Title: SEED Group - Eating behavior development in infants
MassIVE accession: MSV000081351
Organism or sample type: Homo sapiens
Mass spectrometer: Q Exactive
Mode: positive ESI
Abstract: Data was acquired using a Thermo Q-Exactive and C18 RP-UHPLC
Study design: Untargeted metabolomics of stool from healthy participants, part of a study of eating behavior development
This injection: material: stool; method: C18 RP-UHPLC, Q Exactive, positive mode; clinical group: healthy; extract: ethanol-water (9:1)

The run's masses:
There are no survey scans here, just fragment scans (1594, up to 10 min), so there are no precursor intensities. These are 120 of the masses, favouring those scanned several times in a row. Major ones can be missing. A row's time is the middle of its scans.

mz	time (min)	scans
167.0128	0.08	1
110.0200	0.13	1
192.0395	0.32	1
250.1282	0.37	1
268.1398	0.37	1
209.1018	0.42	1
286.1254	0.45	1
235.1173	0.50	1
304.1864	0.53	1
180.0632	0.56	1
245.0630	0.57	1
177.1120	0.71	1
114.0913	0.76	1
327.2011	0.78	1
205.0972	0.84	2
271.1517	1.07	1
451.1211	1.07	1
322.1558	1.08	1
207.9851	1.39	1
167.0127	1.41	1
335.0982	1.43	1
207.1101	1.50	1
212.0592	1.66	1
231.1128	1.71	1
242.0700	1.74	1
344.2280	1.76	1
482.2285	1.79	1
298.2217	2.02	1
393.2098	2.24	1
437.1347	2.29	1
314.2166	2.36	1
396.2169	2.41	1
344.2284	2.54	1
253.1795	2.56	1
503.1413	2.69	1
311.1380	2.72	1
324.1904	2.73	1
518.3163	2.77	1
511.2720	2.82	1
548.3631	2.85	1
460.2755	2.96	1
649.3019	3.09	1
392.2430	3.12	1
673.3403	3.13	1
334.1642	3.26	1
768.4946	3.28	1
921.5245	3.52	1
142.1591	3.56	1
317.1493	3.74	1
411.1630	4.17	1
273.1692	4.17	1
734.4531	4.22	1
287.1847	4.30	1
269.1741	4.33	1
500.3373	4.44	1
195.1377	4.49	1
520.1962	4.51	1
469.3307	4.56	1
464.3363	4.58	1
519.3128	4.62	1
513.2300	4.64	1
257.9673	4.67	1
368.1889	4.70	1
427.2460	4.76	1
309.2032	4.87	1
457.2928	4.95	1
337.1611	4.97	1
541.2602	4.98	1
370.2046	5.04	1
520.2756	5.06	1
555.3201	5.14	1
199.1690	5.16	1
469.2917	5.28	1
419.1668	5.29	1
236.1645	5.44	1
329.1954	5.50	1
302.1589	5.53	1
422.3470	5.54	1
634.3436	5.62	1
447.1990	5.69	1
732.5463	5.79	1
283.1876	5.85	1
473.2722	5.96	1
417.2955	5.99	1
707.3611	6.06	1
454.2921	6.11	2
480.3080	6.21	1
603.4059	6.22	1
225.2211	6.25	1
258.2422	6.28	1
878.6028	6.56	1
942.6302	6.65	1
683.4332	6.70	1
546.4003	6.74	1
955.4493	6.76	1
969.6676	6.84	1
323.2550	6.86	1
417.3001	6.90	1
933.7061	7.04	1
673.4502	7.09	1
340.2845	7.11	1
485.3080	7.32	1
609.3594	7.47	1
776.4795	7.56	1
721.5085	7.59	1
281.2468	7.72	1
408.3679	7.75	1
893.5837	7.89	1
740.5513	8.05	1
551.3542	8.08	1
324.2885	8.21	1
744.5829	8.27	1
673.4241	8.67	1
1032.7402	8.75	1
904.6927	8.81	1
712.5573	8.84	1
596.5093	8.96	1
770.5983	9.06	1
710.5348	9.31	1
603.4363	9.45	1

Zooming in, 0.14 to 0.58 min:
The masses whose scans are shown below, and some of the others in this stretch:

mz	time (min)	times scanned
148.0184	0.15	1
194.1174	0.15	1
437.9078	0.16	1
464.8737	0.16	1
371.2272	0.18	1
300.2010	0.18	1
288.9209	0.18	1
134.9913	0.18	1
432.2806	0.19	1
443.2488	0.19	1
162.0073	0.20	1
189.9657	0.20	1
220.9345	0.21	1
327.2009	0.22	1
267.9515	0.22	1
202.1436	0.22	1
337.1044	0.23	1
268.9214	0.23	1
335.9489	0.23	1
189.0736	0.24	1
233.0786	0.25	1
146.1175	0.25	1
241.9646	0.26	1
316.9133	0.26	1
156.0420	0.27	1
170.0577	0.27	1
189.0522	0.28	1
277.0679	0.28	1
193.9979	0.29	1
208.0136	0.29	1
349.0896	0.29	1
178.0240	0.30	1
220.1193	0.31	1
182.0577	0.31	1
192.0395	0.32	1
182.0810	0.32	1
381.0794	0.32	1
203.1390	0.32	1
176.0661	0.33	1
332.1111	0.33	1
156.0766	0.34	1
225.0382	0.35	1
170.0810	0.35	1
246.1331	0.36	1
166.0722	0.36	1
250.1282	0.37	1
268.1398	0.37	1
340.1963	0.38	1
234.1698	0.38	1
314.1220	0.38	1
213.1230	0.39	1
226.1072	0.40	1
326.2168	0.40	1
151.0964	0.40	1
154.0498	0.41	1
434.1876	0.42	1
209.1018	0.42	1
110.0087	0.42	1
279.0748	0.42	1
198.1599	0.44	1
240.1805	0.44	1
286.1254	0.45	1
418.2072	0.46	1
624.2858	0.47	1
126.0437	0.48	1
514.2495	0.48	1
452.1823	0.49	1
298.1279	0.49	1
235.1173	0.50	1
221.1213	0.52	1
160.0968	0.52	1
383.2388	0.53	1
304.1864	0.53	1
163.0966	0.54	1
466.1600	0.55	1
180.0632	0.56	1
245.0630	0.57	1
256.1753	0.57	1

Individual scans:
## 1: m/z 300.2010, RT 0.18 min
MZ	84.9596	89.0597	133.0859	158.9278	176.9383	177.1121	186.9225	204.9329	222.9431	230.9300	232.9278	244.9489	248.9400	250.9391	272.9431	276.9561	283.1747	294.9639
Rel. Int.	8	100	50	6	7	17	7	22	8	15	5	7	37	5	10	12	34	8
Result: Neutral losses: NH3 to 283.1747. [M+NH4]+ of C12H26O7, probably Hexaethylene glycol, OCCOCCOCCOCCOCCOCCO. Estimated probability 0.83.
Chance of each structure for C12H26O7 [M+NH4]+: Hexaethylene glycol, OCCOCCOCCOCCOCCOCCO 0.83; something else 0.17

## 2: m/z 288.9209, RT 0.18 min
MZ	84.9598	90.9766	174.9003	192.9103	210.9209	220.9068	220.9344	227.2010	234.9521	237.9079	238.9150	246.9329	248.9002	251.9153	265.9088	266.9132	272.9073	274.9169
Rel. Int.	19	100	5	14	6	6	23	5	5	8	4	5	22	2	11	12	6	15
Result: Likely inorganic or metal-containing ion. Estimated probability 0.80.

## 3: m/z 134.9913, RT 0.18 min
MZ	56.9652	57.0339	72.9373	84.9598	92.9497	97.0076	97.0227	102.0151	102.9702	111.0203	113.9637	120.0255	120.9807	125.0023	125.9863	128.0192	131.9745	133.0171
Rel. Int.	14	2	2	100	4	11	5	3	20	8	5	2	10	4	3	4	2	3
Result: Likely inorganic or metal-containing ion. This scan alone may not settle the call. Estimated probability 0.78.

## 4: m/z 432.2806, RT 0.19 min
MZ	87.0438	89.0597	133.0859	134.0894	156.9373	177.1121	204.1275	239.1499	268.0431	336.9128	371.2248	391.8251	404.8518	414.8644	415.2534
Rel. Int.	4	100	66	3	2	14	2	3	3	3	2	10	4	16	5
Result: Fragment formulas: 415.2534 C18H39O10+, 177.1121 C8H17O4+, 89.0597 C4H9O2+. [M+NH4]+ of C18H38O10, probably Nonaethylene glycol, OCCOCCOCCOCCOCCOCCOCCOCCOCCO. Estimated probability 0.86. Likely class: Organooxygen compounds.
Chance of each structure for C18H38O10 [M+NH4]+: Nonaethylene glycol, OCCOCCOCCOCCOCCOCCOCCOCCOCCO 0.86; something else 0.14

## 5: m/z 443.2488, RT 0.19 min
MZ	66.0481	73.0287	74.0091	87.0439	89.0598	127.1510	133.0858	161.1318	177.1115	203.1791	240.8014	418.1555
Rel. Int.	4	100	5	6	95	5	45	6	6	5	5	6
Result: Assigned ions: 177.1115 C8H17O4+, 89.0598 C4H9O2+, 73.0287 C3H5O2+. Ion C19H39O11+, likely [M+H]+ of C19H38O11; structure open. Estimated probability 0.76.
Chance of each structure for C19H38O11 [M+H]+: O=COCCOCCOCCOCCOCCOCCOCCOCCOCCO (in silico) 0.17; O=C(O)CCOCCOCCOCCOCCOCCOCCOCCOCCO 0.05; something else 0.78

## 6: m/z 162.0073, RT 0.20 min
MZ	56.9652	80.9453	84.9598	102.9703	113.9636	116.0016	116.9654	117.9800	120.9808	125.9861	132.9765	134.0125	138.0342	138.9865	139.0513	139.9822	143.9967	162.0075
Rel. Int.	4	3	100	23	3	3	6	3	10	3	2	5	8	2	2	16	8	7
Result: Likely metal adduct ion. Estimated probability 0.64.

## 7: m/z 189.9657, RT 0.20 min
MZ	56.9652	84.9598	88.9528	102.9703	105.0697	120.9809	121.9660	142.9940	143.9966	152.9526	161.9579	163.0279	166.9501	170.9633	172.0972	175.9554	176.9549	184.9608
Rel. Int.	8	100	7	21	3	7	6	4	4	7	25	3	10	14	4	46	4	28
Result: Likely inorganic or metal-containing ion. Estimated probability 0.80.

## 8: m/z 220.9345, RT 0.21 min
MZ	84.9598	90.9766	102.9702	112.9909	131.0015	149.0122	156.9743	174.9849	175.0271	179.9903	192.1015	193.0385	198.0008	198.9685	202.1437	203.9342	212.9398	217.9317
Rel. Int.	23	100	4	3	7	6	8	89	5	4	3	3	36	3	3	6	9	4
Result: Likely inorganic or metal-containing ion. Estimated probability 0.80.

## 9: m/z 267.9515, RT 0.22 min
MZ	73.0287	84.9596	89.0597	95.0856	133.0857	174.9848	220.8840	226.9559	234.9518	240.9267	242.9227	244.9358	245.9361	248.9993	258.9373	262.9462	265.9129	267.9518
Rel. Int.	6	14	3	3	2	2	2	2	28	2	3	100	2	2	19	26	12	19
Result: Likely inorganic or metal-containing ion. Estimated probability 0.80.

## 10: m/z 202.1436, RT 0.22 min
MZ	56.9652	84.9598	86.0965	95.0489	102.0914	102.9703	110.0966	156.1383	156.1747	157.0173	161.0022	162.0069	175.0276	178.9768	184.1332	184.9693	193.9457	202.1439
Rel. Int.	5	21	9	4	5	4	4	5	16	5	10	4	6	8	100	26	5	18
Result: Neutral losses: H2O to 184.1332. Fragment formulas: 184.1332 C10H18NO2+, 156.1383 C9H18NO+, 102.0914 C5H12NO+, 86.0965 C5H12N+. Tentative composition C10H20NO3+. Estimated probability 0.88.

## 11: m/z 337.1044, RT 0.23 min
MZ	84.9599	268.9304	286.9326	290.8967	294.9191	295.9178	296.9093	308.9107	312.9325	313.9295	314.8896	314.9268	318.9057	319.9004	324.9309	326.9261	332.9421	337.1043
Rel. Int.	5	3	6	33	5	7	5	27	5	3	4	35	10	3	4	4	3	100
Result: Composition C18H18NaO5+; not identified further. Another ion of the same compound would help confirm this.

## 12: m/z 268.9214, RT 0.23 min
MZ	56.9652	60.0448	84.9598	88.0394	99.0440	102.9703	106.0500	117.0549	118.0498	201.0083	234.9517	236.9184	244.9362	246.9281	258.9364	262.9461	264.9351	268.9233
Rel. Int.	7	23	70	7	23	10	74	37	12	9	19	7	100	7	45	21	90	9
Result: Likely inorganic or metal-containing ion. Estimated probability 0.80.

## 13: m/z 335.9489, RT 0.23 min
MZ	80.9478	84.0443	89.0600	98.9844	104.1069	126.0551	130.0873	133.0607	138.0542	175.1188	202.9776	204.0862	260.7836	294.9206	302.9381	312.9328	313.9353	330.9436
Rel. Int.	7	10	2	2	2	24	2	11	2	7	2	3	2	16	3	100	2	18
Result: Likely inorganic or metal-containing ion. This scan alone may not settle the call. Estimated probability 0.78.

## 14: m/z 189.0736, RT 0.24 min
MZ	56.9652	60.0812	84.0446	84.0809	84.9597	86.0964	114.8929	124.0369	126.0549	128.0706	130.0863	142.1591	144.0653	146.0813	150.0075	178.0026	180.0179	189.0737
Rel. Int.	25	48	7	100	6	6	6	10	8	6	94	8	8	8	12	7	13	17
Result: Low-mass fragments fit 144.0653 C6H10NO3+, 84.0809 C5H10N+, 84.0446 C4H6NO+. No confident formula. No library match.

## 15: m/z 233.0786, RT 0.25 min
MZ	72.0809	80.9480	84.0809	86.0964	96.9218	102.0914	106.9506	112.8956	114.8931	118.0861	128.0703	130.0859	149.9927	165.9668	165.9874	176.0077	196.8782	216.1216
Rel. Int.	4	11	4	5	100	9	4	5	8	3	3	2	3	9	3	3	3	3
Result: Tentative composition C11H14NaO4+. Another ion of the same compound would help confirm this. Much of the strong signal is not assigned to this ion.

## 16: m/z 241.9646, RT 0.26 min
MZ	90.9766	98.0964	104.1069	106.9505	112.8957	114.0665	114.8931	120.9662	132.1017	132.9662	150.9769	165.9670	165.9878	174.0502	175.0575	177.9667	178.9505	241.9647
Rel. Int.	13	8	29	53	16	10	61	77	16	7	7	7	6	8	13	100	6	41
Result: Likely inorganic or metal-containing ion. Estimated probability 0.65.

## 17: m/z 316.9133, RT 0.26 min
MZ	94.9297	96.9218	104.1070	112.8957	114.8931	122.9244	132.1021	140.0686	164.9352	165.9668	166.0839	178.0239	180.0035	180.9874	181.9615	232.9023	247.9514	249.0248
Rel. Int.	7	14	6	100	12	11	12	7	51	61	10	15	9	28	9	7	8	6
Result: Low-mass fragments fit 104.1070 C5H14NO+. No confident formula. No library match.

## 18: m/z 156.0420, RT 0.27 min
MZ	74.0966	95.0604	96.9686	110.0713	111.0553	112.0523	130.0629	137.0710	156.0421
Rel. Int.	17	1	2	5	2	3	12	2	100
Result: Neutral losses: CO2 to 112.0523, C3H9N to 96.9686. No confident formula. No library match.

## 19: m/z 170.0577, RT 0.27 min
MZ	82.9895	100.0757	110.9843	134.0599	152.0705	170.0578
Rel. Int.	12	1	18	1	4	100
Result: Neutral losses: C3H9N to 110.9843. Ion C6H13KNO2+, likely [M+K]+ of C6H13NO2; structure open. Another ion of the same compound would help confirm this. Estimated probability 0.86.

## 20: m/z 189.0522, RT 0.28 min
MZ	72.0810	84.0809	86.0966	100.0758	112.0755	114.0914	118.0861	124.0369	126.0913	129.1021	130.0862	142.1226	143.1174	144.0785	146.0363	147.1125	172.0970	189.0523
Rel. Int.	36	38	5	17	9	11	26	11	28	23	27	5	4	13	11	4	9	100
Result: Low-mass fragments fit 100.0758 C5H10NO+, 84.0809 C5H10N+, 72.0810 C4H10N+. No confident formula. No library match.

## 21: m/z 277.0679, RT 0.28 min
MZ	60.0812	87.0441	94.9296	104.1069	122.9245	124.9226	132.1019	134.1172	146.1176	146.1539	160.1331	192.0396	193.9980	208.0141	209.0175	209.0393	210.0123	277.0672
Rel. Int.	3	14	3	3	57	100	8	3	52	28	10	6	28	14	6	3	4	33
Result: Composition C12H14NaO6+; not identified further. Another ion of the same compound would help confirm this. Much of the strong signal is not assigned to this ion.

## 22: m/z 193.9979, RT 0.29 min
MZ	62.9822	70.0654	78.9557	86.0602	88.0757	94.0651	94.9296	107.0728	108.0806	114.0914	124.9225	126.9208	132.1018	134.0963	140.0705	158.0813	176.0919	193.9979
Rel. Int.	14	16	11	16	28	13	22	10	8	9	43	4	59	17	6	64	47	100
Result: No confident formula. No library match.

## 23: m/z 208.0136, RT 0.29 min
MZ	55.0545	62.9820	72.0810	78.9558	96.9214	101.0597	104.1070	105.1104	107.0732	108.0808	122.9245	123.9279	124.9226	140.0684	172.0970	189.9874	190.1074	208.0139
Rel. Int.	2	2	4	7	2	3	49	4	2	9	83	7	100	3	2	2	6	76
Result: Likely inorganic or metal-containing ion. Estimated probability 0.80.

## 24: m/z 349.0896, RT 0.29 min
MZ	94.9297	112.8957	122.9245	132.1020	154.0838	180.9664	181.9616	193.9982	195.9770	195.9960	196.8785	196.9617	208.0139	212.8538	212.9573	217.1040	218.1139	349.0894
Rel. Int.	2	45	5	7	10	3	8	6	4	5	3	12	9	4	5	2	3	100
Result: Tentative composition C15H18NaO8+. This scan alone may not settle the call.

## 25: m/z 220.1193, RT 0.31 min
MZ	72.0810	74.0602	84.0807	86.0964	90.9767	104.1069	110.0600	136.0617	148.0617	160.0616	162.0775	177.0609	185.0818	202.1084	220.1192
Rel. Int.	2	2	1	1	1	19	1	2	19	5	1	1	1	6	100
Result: Neutral losses: H2O to 202.1084. Assigned ions: 202.1084 C10H12N5+, 160.0616 C7H6N5+, 148.0617 C6H6N5+, 136.0617 C5H6N5+, 74.0602 C3H8NO+, 72.0810 C4H10N+. [M+H]+ of C10H13N5O, probably Zeatin, CC(=CCNc1nc[nH]c2ncnc1-2)CO. Estimated probability 0.86. Likely class: Imidazopyrimidines.
Chance of each structure for C10H13N5O [M+H]+: Zeatin, CC(=CCNc1nc[nH]c2ncnc1-2)CO 0.86; something else 0.14

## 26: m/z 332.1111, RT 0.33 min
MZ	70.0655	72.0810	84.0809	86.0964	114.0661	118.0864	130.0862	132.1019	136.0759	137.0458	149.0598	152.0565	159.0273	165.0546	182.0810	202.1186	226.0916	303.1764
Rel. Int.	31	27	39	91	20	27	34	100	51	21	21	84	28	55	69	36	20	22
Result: Low-mass fragments fit 136.0759 C8H10NO+, 86.0964 C5H12N+, 84.0809 C5H10N+, 72.0810 C4H10N+, 70.0655 C4H8N+. No confident formula. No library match.

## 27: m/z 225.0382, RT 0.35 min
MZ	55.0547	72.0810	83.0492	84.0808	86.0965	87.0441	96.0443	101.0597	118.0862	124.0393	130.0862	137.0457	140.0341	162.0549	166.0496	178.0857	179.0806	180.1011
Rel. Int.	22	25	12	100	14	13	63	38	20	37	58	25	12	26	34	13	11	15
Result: Low-mass fragments fit 87.0441 C4H7O2+, 83.0492 C5H7O+, 55.0547 C4H7+. No confident formula. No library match.

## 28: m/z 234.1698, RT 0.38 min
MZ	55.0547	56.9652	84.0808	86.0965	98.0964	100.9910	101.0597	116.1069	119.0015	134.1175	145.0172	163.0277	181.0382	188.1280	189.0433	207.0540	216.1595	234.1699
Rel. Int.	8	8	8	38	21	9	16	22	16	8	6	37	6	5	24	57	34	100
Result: Neutral losses: H2O to 216.1595. Assigned product ions: 216.1595 C11H22NO3+, 116.1069 C6H14NO+, 98.0964 C6H12N+, 86.0965 C5H12N+. Tentative composition C11H24NO4+.

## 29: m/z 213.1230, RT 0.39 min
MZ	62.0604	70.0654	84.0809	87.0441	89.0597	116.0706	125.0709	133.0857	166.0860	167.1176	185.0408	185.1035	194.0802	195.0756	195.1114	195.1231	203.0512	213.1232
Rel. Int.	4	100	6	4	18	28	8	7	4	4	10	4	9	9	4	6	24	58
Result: Assigned product ions: 116.0706 C5H10NO2+, 89.0597 C4H9O2+, 70.0654 C4H8N+. Ion C10H17N2O3+, likely [M+H]+ of C10H16N2O3; structure open. Estimated probability 0.95. Likely class: Carboxylic acids and derivatives.
Chance of each structure for C10H16N2O3 [M+H]+: Pro-Pro, O=C(O)C1CCCN1C(=O)C1CCCN1 0.51; something else 0.49

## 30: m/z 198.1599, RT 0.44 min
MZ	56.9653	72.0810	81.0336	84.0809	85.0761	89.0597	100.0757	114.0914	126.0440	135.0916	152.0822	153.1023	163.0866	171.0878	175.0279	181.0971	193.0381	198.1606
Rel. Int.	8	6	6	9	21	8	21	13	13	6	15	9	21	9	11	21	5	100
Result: Neutral losses: C2H7N to 153.1023. Tentative composition C10H20N3O+. This scan alone may not settle the call.

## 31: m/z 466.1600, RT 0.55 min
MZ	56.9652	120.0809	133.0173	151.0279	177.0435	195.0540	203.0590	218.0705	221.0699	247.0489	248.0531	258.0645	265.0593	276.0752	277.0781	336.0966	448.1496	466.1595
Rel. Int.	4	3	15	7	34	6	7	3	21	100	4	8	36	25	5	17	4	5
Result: Candidate ion formulas, none certain: C20H30NNaO8P+ 0.12. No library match.

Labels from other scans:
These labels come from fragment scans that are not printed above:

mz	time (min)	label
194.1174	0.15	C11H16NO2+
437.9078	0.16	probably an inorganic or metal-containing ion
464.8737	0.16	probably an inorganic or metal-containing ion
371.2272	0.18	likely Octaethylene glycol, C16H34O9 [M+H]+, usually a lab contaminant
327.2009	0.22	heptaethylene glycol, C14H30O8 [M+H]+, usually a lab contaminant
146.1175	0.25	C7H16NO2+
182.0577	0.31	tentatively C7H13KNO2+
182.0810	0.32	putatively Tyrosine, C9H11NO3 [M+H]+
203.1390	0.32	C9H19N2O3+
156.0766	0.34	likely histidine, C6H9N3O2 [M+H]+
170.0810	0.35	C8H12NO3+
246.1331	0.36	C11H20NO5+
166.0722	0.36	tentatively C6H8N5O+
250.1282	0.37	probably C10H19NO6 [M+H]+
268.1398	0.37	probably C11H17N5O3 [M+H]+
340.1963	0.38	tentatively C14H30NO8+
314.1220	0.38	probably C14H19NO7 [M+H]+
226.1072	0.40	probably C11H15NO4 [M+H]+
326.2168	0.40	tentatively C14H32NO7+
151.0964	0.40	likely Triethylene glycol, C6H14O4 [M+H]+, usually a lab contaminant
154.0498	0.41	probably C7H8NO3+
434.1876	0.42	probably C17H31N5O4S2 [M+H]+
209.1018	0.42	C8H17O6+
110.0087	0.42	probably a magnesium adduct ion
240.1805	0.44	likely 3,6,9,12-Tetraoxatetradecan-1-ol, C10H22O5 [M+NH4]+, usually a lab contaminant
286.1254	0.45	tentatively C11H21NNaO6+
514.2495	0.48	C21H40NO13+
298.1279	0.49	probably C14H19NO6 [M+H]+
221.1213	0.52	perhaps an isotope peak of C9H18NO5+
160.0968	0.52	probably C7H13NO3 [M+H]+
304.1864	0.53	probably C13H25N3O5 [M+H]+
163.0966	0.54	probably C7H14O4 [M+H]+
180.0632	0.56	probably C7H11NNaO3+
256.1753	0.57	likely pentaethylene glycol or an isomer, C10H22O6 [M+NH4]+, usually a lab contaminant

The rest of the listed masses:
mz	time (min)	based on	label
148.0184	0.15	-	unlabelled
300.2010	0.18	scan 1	likely Hexaethylene glycol, C12H26O7 [M+NH4]+, usually a lab contaminant
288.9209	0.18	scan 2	probably an inorganic or metal-containing ion
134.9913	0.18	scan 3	probably an inorganic or metal-containing ion
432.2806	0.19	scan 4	likely Nonaethylene glycol, C18H38O10 [M+NH4]+, usually a lab contaminant
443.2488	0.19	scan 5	probably C19H38O11 [M+H]+
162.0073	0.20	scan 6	probably a metal adduct ion
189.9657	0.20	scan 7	probably an inorganic or metal-containing ion
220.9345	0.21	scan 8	probably an inorganic or metal-containing ion
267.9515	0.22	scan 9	probably an inorganic or metal-containing ion
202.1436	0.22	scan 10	tentatively C10H20NO3+
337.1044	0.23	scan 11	probably C18H18NaO5+
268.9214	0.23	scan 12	probably an inorganic or metal-containing ion
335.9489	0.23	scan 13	probably an inorganic or metal-containing ion
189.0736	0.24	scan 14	unlabelled
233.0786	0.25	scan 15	tentatively C11H14NaO4+ (the spectrum may be mixed)
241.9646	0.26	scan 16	probably an inorganic or metal-containing ion
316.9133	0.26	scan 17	unlabelled
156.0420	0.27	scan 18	unlabelled
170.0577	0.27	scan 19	probably C6H13NO2 [M+K]+
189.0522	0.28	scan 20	unlabelled
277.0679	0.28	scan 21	probably C12H14NaO6+ (the spectrum may be mixed)
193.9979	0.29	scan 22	unlabelled
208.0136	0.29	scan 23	probably an inorganic or metal-containing ion
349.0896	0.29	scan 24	tentatively C15H18NaO8+
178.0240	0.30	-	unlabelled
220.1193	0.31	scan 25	likely Zeatin, C10H13N5O [M+H]+
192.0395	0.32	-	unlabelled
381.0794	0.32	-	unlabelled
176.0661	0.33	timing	probably [M+2Na-H]+ of the molecule that gives 170.0577 (C6H13NO2)
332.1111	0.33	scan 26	unlabelled
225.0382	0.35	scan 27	unlabelled
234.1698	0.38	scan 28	tentatively C11H24NO4+
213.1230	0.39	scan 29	probably C10H16N2O3 [M+H]+
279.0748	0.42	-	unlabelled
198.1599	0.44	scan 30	tentatively C10H20N3O+
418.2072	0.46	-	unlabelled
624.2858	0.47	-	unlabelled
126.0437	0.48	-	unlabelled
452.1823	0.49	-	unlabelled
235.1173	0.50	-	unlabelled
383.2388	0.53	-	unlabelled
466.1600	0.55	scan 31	unlabelled
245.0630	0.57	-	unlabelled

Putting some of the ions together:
- At 0.27 min, 2 masses probably come from one molecule, C6H13NO2: 170.0577 [M+K]+ and 176.0661 [M+2Na-H]+.